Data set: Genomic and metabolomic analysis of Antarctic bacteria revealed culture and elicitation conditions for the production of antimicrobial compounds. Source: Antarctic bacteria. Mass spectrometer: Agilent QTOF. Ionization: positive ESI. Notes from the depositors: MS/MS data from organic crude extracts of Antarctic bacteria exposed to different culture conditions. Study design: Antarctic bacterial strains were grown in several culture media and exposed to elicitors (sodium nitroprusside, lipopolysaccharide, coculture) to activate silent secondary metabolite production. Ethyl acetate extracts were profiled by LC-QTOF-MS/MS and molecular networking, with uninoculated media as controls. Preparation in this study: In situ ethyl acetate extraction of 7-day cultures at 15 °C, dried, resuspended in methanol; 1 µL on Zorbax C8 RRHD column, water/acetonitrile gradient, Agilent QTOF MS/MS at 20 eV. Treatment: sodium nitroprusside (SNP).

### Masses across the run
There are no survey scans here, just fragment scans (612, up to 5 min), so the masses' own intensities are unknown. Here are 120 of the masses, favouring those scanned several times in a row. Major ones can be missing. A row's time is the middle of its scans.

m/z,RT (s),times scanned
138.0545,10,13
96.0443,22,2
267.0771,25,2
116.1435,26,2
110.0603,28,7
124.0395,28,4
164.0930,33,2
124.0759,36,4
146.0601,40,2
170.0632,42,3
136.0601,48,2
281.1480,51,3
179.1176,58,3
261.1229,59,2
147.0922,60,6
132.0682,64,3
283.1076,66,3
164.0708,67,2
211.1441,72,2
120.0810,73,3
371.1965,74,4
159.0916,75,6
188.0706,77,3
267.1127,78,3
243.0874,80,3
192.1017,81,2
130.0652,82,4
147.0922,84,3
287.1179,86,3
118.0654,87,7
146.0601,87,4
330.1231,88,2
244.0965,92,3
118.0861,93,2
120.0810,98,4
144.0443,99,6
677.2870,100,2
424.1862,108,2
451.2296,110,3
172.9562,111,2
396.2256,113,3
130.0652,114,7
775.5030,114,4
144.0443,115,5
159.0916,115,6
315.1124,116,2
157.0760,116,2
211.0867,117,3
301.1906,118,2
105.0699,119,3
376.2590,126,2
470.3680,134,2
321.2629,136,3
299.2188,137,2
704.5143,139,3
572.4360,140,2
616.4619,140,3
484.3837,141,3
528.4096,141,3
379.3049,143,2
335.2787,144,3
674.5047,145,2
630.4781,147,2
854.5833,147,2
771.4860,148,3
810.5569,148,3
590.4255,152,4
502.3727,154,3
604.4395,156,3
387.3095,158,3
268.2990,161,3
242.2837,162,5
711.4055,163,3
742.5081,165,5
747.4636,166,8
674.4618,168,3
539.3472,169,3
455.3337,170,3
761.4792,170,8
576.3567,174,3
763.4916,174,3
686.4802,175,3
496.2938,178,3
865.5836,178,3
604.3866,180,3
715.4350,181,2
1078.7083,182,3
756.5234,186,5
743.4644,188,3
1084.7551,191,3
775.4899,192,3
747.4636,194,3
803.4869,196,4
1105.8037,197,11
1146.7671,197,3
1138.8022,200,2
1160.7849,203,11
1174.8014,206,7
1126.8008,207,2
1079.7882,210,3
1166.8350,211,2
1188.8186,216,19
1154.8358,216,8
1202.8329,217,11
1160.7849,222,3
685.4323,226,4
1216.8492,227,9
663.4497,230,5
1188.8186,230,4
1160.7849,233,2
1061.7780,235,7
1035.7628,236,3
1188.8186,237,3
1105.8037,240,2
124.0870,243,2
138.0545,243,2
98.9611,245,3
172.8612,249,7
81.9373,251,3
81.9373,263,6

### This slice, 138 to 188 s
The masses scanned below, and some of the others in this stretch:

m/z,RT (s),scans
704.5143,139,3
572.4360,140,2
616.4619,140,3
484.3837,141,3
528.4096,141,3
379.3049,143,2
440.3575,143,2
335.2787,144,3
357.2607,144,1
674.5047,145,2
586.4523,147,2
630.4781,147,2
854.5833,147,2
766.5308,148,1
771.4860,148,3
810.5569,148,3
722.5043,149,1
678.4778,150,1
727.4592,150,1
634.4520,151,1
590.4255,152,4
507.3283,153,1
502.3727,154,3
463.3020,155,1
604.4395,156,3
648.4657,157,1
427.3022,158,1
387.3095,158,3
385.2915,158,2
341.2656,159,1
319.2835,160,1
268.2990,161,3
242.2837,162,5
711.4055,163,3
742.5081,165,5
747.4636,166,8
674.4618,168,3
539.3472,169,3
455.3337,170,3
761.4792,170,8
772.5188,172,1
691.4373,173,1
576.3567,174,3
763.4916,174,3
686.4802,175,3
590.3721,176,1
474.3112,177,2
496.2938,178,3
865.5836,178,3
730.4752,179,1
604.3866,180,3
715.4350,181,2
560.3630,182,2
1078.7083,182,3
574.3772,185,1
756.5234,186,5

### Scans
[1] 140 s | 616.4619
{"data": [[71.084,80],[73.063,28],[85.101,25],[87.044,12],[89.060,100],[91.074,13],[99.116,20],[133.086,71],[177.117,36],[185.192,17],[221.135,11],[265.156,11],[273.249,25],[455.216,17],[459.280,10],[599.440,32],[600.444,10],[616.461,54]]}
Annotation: Likely formula C30H62O11 ([M+NH4]+, ion C30H66NO11+). Class: Organooxygen compounds.
Chance of each structure for C30H62O11 [M+NH4]+:
- 0.44 CCCCCCCCCCOCCOCCOCCOCCOCCOCCOCCOCCOCCOCCO
- 0.56 other
Fragment ions:
- 616.461 = precursor
- 599.440 = C30H63O11+ loss of NH3
- 459.280 = C20H43O11+
- 265.156 = C19H21O+
- 221.135 = C10H21O5+
- 133.086 = C6H13O3+
- 99.116 = C7H15+
- 91.074 = C4H11O2+
- 89.060 = C4H9O2+
- 87.044 = C4H7O2+
- 85.101 = C6H13+
- 71.084 = C5H11+

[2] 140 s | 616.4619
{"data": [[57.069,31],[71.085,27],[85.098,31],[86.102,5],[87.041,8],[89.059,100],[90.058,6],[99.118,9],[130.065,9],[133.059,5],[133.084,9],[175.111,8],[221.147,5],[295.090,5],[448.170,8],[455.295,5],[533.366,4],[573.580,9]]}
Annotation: Likely formula C30H62O11 ([M+NH4]+, ion C30H66NO11+). Class: Organooxygen compounds.
Chance of each structure for C30H62O11 [M+NH4]+:
- 0.48 CCCCCCCCCCOCCOCCOCCOCCOCCOCCOCCOCCOCCOCCO
- 0.03 CC(C)CCCCCCCOCCOCCOCCOCCOCCOCCOCCOCCOCCOCCO (in silico)
- 0.49 other
Fragment ions:
- 175.111 = C12H15O+
- 99.118 = C7H15+
- 89.059 = C4H9O2+
- 71.085 = C5H11+
- 57.069 = C4H9+

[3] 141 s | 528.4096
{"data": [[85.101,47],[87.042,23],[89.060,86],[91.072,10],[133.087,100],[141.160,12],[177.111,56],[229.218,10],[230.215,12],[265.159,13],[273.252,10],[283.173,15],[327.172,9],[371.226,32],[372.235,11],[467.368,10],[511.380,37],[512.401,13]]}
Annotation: The ion is C26H58NO9+. Class: Organooxygen compounds.
Fragment ions:
- 511.380 = C26H55O9+ loss of NH3
- 371.226 = C16H35O9+
- 283.173 = C12H27O7+
- 177.111 = C8H17O4+
- 89.060 = C4H9O2+
- 85.101 = C6H13+

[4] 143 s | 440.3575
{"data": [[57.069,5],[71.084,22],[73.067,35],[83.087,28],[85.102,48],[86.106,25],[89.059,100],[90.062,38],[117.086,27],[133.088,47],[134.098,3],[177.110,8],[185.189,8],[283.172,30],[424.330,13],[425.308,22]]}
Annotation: The ion is C22H50NO7+. Class: Organooxygen compounds.
Fragment ions:
- 424.330 = C21H46NO7+ loss of CH4
- 283.172 = C12H27O7+
- 185.189 = C12H25O+
- 177.110 = C8H17O4+
- 89.059 = C4H9O2+
- 85.102 = C6H13+
- 71.084 = C5H11+
- 57.069 = C4H9+

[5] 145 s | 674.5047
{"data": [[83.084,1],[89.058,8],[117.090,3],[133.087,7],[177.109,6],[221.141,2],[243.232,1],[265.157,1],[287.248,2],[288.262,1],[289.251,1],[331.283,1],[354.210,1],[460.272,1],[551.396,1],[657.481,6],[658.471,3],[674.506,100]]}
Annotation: The ion is C33H72NO12+. Class: Organooxygen compounds.
Fragment ions:
- 674.506 = precursor
- 658.471 = C32H68NO12+ loss of CH4
- 657.481 = C33H69O12+ loss of NH3
- 460.272 = C19H42NO11+
- 354.210 = C15H32NO8+
- 331.283 = C19H39O4+
- 289.251 = C20H33O+
- 265.157 = C19H21O+
- 243.232 = C15H31O2+
- 133.087 = C6H13O3+
- 117.090 = C6H13O2+
- 89.058 = C4H9O2+
- 83.084 = C6H11+

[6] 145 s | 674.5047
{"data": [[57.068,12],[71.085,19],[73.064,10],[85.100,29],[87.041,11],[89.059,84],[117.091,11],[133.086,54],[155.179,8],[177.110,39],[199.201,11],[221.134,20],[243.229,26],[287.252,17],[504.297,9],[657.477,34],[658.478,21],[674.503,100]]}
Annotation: The ion is C33H72NO12+.
Fragment ions:
- 674.503 = precursor
- 658.478 = C32H68NO12+ loss of CH4
- 657.477 = C33H69O12+ loss of NH3
- 504.297 = C21H46NO12+
- 243.229 = C15H31O2+
- 221.134 = C17H17+
- 177.110 = C8H17O4+
- 155.179 = C11H23+
- 133.086 = C6H13O3+
- 117.091 = C6H13O2+
- 89.059 = C4H9O2+
- 85.100 = C6H13+
- 73.064 = C4H9O+
- 71.085 = C5H11+
- 57.068 = C4H9+

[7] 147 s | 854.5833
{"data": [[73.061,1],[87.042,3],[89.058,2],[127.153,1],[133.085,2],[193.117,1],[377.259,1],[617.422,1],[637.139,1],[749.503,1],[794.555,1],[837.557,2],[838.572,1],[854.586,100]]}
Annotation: The ion is C43H84NO15+. A better scan would help confirm this.

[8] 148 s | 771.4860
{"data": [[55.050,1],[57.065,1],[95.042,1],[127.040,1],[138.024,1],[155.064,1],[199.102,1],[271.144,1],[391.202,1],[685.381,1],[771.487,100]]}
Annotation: Ion formula probably C39H72NaO13+. Another ion of the same compound would help confirm this.

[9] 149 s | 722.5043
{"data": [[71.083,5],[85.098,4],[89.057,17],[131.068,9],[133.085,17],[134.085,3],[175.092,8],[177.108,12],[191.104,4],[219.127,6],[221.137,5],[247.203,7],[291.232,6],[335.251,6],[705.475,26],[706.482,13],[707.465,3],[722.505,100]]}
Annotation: Likely CCCCCCCCCc1ccc(OCCOCCOCCOCCOCCOCCOCCOCCOCCOCCOCCO)cc1 (C37H68O12, [M+NH4]+).

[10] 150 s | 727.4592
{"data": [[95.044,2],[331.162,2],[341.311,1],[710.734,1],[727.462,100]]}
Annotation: Comes out with scan 9, and the two masses fit one molecule, C37H68O12, as [M+NH4]+ there and [M+Na]+ here. So this ion is probably C37H68NaO12+.

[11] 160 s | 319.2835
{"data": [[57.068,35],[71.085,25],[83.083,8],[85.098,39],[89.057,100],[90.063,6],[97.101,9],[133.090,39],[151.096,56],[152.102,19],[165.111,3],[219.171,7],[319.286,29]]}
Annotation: C18H38O4, seen as [M+H]+. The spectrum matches Triethylene Glycol Monododecyl Ether, CCCCCCCCCCCCOCCOCCOCCO (MSI level 2). Branching and double-bond position are not determined by this spectrum.
Fragment ions:
- 319.286 = precursor
- 151.096 = C6H15O4+
- 97.101 = C7H13+
- 71.085 = C5H11+
- 57.068 = C4H9+

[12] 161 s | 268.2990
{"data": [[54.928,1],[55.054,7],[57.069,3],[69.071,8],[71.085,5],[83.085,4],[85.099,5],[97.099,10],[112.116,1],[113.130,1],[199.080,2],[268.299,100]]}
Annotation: The ion is C18H38N+. Class: Harmala alkaloids.
Fragment ions:
- 268.299 = precursor
- 83.085 = C6H11+
- 71.085 = C5H11+
- 69.071 = C5H9+
- 57.069 = C4H9+
- 55.054 = C4H7+

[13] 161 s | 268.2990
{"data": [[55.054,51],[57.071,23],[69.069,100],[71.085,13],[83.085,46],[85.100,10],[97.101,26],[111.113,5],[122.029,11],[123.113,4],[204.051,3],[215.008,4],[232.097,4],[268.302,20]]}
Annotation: The ion is C18H38N+.
Fragment ions:
- 268.302 = precursor
- 97.101 = C7H13+
- 85.100 = C6H13+
- 83.085 = C6H11+
- 71.085 = C5H11+
- 69.069 = C5H9+
- 57.071 = C4H9+
- 55.054 = C4H7+

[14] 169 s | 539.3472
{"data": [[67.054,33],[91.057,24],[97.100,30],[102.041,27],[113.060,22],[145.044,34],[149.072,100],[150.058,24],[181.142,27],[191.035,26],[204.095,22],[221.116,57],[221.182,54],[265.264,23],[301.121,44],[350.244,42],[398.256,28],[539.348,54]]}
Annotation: By mass alone: 97.100 C7H13+, 67.054 C5H7+. No formula scored well. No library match.

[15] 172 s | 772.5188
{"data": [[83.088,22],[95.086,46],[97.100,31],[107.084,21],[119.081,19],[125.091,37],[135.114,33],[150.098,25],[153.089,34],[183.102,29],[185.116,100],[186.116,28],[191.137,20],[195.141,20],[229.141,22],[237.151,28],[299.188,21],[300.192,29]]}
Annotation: By mass alone: 97.100 C7H13+, 95.086 C7H11+. No formula scored well. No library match.

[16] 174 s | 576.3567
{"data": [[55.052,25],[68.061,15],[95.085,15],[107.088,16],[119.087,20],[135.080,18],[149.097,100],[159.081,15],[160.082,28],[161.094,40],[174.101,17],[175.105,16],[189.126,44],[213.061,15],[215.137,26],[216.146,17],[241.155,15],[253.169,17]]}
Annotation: By mass alone: 55.052 C4H7+. No formula scored well. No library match.

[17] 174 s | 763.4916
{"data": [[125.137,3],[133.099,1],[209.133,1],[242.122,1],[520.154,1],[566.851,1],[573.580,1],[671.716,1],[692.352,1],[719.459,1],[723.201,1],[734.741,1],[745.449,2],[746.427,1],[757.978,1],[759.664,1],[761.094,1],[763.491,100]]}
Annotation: Ion formula probably C38H76KO12+. Another ion of the same compound would help confirm this.

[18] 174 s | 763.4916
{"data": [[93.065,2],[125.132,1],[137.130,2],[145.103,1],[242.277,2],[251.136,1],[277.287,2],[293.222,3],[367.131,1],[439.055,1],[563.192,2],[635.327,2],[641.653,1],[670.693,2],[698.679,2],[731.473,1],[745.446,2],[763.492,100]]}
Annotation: Ion formula probably C38H76KO12+. Another ion of the same compound would help confirm this.

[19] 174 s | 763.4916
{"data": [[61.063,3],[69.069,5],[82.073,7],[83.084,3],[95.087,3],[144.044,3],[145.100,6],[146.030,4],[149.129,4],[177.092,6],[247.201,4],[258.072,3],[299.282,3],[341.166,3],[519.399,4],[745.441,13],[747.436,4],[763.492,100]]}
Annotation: Ion formula probably C38H76KO12+. Another ion of the same compound would help confirm this.

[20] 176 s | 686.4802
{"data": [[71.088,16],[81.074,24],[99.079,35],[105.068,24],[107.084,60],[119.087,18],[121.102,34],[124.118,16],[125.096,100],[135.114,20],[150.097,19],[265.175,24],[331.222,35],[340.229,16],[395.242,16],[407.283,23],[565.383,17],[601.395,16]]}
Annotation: Ion formula probably C37H68NO10+.
Fragment ions:
- 601.395 = C32H57O10+ loss of C5H11N
- 395.242 = C22H35O6+
- 125.096 = C8H13O+
- 121.102 = C9H13+
- 107.084 = C8H11+
- 105.068 = C8H9+
- 99.079 = C6H11O+

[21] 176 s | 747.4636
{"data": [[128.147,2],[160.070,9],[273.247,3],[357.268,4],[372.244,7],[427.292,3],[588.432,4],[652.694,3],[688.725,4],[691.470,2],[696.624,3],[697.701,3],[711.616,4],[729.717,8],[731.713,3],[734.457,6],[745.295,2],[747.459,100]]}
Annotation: Ion formula probably C40H68NaO11+. A better scan would help confirm this.

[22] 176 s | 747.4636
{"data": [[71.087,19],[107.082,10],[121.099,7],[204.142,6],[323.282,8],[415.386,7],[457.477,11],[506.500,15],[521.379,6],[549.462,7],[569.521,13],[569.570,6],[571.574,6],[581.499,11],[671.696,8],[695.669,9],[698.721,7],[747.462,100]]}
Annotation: Ion formula probably C40H68NaO11+. A better scan would help confirm this.

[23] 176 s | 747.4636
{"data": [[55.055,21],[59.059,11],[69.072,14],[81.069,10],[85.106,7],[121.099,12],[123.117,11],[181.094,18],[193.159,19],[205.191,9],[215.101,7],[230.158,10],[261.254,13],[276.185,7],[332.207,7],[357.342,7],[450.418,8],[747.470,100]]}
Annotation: Tentatively Nigericin, COC1CC(CC2CCC(C)C(C(C)C(=O)O)O2)OC2(OC(C)(C3CCC(C)(C4OC(C5OC(O)(CO)C(C)CC5C)CC4C)O3)CC2C)C1C (C40H68O11, [M+Na]+). A better scan would help confirm this.
Chance of each structure for C40H68O11 [M+Na]+:
- 0.61 Nigericin, COC1CC(CC2CCC(C)C(C(C)C(=O)O)O2)OC2(OC(C)(C3CCC(C)(C4OC(C5OC(O)(CO)C(C)CC5C)CC4C)O3)CC2C)C1C
- 0.39 other
Fragment ions:
- 747.470 = precursor
- 215.101 = C12H16NaO2+
- 193.159 = C13H21O+
- 123.117 = C9H15+
- 81.069 = C6H9+
- 55.055 = C4H7+

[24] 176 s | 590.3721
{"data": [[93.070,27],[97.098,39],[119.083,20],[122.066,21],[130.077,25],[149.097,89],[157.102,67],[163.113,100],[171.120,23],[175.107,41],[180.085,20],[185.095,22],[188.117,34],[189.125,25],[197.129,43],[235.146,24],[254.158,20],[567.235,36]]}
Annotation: By mass alone: 93.070 C7H9+. No formula scored well. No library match.

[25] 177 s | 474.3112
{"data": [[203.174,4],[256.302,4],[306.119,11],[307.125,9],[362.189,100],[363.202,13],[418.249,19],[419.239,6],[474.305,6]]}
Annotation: Likely formula C28H44NO3P ([M+H]+, ion C28H45NO3P+). A better scan would help confirm this.
Chance of each structure for C28H44NO3P [M+H]+:
- 0.13 CC(C)(C)c1ccc(OP(N)(=O)Oc2ccc(C(C)(C)C)cc2C(C)(C)C)c(C(C)(C)C)c1 (in silico)
- 0.87 other
Fragment ions:
- 418.249 = C24H37NO3P+ loss of C4H8
- 362.189 = C20H29NO3P+

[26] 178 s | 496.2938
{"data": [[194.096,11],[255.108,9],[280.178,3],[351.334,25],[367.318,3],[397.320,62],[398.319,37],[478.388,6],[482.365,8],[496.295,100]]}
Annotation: Elutes with scan 25, and the two masses fit one molecule, C28H44NO3P, as [M+H]+ there and [M+Na]+ here. So this ion is probably C28H44NNaO3P+.

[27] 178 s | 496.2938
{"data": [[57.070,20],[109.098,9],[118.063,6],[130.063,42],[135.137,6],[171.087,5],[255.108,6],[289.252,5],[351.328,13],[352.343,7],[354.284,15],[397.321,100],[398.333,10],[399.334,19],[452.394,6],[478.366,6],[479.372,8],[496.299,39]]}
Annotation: Comes out with scan 25, and the two masses fit one molecule, C28H44NO3P, as [M+H]+ there and [M+Na]+ here. So this ion is probably C28H44NNaO3P+.

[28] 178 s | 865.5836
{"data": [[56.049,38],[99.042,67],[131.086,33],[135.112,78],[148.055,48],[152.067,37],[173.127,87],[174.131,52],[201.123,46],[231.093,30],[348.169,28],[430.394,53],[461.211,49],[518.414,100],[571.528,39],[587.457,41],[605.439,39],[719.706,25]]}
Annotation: By mass alone: 131.086 C10H11+, 56.049 C3H6N+. No formula scored well. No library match.

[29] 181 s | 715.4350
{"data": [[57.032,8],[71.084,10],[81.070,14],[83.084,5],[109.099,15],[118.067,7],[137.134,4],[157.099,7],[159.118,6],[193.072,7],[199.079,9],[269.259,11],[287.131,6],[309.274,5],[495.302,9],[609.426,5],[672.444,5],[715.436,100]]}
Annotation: By mass alone: 83.084 C6H11+, 81.070 C6H9+, 71.084 C5H11+, 57.032 C3H5O+. No formula scored well. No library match.

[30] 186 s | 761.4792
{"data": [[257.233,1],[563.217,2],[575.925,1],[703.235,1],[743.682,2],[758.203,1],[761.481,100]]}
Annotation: The ion is C41H70NaO11+. Another ion of the same compound would help confirm this.

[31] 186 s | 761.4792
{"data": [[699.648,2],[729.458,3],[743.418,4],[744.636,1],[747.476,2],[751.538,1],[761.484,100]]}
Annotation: The ion is C41H70NaO11+. Another ion of the same compound would help confirm this.

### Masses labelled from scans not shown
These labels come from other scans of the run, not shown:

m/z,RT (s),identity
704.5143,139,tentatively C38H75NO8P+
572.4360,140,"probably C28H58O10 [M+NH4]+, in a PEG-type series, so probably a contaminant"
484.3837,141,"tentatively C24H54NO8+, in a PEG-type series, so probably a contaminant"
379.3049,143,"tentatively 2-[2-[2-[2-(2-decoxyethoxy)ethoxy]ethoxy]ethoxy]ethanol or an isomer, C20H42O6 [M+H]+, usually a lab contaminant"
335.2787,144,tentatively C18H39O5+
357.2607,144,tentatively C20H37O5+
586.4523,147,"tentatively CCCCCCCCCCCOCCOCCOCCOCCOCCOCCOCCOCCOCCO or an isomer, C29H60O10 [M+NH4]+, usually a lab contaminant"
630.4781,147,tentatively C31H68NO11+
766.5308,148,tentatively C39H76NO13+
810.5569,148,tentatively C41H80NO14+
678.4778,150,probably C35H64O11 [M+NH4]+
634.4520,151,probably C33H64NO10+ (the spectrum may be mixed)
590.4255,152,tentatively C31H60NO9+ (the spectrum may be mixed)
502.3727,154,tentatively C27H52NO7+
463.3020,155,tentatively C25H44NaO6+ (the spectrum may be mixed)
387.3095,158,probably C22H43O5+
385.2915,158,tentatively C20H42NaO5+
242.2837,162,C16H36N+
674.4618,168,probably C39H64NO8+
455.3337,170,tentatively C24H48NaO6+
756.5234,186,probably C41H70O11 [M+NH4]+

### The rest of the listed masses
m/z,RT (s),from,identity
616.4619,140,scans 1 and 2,"probably C30H62O11 [M+NH4]+, in a PEG-type series, so probably a contaminant"
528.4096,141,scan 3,"C26H58NO9+, in a PEG-type series, so probably a contaminant"
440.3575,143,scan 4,"C22H50NO7+, in a PEG-type series, so probably a contaminant"
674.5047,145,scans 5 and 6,C33H72NO12+
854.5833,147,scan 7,probably C43H84NO15+
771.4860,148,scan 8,tentatively C39H72NaO13+
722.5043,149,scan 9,"likely CCCCCCCCCc1ccc(OCCOCCOCCOCCOCCOCCOCCOCCOCCOCCOCCO)cc1, C37H68O12 [M+NH4]+, usually a lab contaminant"
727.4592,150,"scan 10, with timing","probably [M+Na]+ of the molecule that gives 722.5043 (C37H68O12), usually a lab contaminant"
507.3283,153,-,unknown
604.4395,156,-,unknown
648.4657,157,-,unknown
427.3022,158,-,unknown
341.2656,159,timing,"probably [M+Na]+ of the molecule that gives 319.2835 (putatively Triethylene Glycol Monododecyl Ether or an isomer), usually a lab contaminant"
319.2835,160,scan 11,"putatively Triethylene Glycol Monododecyl Ether or an isomer, C18H38O4 [M+H]+, usually a lab contaminant"
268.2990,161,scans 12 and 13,C18H38N+
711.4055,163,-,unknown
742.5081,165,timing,probably [M+NH4]+ of the molecule that gives 747.4636 (tentatively Nigericin)
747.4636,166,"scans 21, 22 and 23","tentatively Nigericin, C40H68O11 [M+Na]+"
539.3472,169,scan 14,unknown
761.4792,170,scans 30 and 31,probably C41H70NaO11+
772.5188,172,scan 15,unknown
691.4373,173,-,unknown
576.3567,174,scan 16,unknown
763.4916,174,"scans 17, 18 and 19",tentatively C38H76KO12+
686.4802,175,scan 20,tentatively C37H68NO10+
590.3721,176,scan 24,unknown
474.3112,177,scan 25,probably C28H44NO3P [M+H]+
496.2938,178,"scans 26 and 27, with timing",probably [M+Na]+ of the molecule that gives 474.3112 (C28H44NO3P)
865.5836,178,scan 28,unknown
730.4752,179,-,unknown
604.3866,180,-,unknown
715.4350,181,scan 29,unknown
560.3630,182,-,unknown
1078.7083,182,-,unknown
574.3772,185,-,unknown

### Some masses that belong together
- At 149 s, 2 masses probably come from one molecule, likely CCCCCCCCCc1ccc(OCCOCCOCCOCCOCCOCCOCCOCCOCCOCCOCCO)cc1 (C37H68O12), usually a lab contaminant: 722.5043 [M+NH4]+ and 727.4592 [M+Na]+.
- At 160 s, 2 masses probably come from one molecule, putatively Triethylene Glycol Monododecyl Ether or an isomer (C18H38O4), usually a lab contaminant: 319.2835 [M+H]+ and 341.2656 [M+Na]+.
- At 166 s, 2 masses probably come from one molecule, tentatively Nigericin (C40H68O11): 747.4636 [M+Na]+ and 742.5081 [M+NH4]+.
- At 177 s, 2 masses probably come from one molecule, C28H44NO3P: 474.3112 [M+H]+ and 496.2938 [M+Na]+.